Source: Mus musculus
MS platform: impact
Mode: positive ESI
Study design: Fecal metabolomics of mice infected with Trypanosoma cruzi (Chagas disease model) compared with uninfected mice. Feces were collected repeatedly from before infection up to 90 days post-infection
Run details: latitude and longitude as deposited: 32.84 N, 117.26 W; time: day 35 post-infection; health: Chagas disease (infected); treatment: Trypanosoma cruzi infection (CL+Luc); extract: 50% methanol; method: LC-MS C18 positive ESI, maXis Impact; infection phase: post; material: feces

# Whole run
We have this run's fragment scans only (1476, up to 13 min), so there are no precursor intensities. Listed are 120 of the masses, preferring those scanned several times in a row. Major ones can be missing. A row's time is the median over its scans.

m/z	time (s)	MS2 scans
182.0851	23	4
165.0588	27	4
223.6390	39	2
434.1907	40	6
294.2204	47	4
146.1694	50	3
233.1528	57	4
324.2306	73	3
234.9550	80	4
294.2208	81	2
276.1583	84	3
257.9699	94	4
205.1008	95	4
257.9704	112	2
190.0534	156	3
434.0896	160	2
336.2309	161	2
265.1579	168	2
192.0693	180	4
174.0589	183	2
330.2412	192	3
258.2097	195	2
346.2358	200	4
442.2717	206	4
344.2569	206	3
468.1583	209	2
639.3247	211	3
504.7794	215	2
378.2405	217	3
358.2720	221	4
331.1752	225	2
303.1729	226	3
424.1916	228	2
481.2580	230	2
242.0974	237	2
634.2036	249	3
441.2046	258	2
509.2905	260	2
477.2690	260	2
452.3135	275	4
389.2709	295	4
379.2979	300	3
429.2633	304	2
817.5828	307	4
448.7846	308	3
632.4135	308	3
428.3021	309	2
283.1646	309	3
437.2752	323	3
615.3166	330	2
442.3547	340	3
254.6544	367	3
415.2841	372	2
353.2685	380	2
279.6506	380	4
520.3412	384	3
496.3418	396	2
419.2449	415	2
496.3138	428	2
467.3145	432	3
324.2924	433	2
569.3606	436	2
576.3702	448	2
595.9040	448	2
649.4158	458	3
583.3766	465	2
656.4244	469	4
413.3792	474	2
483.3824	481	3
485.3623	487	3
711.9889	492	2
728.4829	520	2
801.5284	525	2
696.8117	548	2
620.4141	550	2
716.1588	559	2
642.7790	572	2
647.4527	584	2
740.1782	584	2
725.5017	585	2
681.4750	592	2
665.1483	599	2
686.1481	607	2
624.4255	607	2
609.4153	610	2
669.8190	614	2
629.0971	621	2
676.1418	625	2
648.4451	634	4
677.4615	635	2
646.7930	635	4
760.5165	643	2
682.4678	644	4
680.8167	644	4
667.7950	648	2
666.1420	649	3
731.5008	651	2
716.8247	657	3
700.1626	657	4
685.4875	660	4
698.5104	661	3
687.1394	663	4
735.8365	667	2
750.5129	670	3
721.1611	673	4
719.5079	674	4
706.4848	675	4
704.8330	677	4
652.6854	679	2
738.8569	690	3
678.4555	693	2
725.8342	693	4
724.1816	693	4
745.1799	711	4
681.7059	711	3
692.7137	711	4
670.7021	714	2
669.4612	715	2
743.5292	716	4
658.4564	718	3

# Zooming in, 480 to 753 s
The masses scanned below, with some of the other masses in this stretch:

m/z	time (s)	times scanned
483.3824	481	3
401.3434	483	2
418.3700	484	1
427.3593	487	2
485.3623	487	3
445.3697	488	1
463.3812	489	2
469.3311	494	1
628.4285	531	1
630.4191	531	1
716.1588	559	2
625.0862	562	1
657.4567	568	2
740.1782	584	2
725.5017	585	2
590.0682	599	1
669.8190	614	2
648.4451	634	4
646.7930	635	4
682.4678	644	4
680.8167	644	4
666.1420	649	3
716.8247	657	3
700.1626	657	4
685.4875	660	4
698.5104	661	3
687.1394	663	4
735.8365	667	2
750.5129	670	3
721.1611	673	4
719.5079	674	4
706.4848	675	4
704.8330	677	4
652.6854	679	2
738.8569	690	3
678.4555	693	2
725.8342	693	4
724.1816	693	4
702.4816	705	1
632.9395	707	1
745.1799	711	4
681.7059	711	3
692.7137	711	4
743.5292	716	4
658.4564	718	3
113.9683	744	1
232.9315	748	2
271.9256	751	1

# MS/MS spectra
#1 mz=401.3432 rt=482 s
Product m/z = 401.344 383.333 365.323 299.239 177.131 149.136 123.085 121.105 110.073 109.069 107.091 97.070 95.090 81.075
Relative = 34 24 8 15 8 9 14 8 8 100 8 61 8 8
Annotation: Ion C27H45O2+, likely [M+H]+ of C27H44O2; structure open. Much of the strong signal is not assigned to this ion.

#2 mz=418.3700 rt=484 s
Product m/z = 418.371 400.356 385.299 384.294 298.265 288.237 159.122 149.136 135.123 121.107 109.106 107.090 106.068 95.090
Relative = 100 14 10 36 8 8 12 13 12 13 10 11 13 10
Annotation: Best ion formula, uncertain: C27H48NO2+. Much of the strong signal is not assigned to this ion.

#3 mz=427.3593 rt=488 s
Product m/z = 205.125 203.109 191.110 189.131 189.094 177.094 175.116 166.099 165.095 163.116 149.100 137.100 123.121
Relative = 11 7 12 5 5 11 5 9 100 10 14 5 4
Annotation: Best ion formula, uncertain: C29H47O2+. A better scan would help confirm this. Much of the strong signal is not assigned to this ion.

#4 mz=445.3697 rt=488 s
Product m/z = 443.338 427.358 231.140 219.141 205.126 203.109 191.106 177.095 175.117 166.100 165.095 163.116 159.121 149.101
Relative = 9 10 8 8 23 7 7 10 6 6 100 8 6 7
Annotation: Best ion formula, uncertain: C29H49O3+. A better scan would help confirm this. Much of the strong signal is not assigned to this ion.

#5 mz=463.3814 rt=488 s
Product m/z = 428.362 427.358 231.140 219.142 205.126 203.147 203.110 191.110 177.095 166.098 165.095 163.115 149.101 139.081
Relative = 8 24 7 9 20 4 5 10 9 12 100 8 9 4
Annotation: Ion formula C29H51O4+; adduct and structure open. A better scan would help confirm this. Much of the strong signal is not assigned to this ion.

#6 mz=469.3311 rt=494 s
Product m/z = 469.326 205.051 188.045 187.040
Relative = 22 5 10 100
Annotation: Best ion formula, uncertain: C28H46NaO4+. This ion alone may not settle the call.

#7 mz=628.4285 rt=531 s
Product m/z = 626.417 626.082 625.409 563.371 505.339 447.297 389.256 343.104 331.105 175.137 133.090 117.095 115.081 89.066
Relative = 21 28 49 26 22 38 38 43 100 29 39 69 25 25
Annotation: Likely siloxane background ion. A better scan would help confirm this. (p = 0.93)

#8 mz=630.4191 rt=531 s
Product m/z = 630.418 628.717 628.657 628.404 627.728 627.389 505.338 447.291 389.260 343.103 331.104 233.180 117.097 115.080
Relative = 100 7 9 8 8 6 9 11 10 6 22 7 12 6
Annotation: Likely siloxane background ion. A better scan would help confirm this. (p = 0.93)

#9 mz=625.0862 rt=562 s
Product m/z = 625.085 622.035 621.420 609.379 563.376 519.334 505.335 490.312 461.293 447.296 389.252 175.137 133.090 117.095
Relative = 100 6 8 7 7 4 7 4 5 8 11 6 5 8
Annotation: Formula: undetermined. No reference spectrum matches.

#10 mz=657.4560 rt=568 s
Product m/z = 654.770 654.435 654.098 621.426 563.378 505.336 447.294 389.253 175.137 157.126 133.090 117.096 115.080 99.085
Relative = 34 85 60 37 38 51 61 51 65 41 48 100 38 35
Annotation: Best ion formula, uncertain: C34H66NaO10+. This spectrum alone may not be enough to confirm it. Much of the strong signal is not assigned to this ion.

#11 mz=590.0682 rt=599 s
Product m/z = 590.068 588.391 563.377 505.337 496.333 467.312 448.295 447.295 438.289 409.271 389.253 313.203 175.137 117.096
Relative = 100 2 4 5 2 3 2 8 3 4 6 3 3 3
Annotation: Likely inorganic or metal-containing ion. A better scan would help confirm this. (p = 0.75)

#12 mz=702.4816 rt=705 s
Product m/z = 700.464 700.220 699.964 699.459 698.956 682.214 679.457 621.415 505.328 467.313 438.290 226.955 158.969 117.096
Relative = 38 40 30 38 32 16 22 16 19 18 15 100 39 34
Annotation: Formula: undetermined. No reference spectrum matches.

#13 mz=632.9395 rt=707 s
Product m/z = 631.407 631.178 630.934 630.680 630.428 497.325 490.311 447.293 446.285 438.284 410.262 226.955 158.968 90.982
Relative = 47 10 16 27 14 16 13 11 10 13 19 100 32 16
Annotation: Likely inorganic or metal-containing ion. A better scan would help confirm this. (p = 0.55)

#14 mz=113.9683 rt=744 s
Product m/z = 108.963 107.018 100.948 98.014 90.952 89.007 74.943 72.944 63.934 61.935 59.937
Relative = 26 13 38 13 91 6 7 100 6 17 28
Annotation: Likely inorganic or metal-containing ion. (p = 0.80)

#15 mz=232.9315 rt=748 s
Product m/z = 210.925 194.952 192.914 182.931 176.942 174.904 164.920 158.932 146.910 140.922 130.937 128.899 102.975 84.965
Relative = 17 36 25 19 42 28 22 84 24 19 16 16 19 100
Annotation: Likely inorganic or metal-containing ion. (p = 0.80)

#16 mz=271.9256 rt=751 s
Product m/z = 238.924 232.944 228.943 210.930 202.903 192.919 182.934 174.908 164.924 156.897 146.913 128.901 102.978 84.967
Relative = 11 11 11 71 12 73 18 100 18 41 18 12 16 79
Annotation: Likely inorganic or metal-containing ion. (p = 0.80)

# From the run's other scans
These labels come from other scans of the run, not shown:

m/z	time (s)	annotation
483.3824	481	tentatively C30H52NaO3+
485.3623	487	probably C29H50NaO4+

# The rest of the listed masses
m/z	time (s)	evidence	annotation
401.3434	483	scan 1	probably C27H44O2 [M+H]+ (the spectrum may be mixed)
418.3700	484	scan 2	tentatively C27H48NO2+ (the spectrum may be mixed)
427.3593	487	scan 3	tentatively C29H47O2+ (the spectrum may be mixed)
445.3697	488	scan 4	tentatively C29H49O3+ (the spectrum may be mixed)
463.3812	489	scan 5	probably C29H51O4+ (the spectrum may be mixed)
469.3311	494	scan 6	tentatively C28H46NaO4+
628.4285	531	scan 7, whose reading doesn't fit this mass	unknown
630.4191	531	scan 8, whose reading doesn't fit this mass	unknown
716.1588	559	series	likely a PEG-type polymer or detergent, one of a series 44.026 Da apart in neutral mass
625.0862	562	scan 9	unknown
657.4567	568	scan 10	tentatively C34H66NaO10+ (the spectrum may be mixed), in a PEG-type series, so probably a contaminant
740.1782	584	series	likely a PEG-type polymer or detergent, one of a series 44.026 Da apart in neutral mass
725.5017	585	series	likely a PEG-type polymer or detergent, one of a series 44.026 Da apart in neutral mass
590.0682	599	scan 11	probably an inorganic or metal-containing ion
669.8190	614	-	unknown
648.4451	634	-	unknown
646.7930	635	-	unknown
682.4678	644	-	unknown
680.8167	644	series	likely a PEG-type polymer or detergent, one of a series 44.026 Da apart in neutral mass
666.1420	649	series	likely a PEG-type polymer or detergent, one of a series 44.026 Da apart in neutral mass
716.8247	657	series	likely a PEG-type polymer or detergent, one of a series 44.026 Da apart in neutral mass
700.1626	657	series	likely a PEG-type polymer or detergent, one of a series 44.026 Da apart in neutral mass
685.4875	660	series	likely a PEG-type polymer or detergent, one of a series 44.026 Da apart in neutral mass
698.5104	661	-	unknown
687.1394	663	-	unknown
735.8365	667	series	likely a PEG-type polymer or detergent, one of a series 44.026 Da apart in neutral mass
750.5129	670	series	likely a PEG-type polymer or detergent, one of a series 44.026 Da apart in neutral mass
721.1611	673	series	likely a PEG-type polymer or detergent, one of a series 44.026 Da apart in neutral mass
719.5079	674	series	likely a PEG-type polymer or detergent, one of a series 44.026 Da apart in neutral mass
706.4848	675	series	likely a PEG-type polymer or detergent, one of a series 44.026 Da apart in neutral mass
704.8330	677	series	likely a PEG-type polymer or detergent, one of a series 44.026 Da apart in neutral mass
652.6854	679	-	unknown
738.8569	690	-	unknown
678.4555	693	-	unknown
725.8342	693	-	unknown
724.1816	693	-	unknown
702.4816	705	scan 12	unknown
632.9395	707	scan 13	probably an inorganic or metal-containing ion
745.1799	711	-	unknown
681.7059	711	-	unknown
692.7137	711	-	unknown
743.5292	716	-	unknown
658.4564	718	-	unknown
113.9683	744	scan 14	probably an inorganic or metal-containing ion
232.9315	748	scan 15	probably an inorganic or metal-containing ion
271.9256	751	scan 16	probably an inorganic or metal-containing ion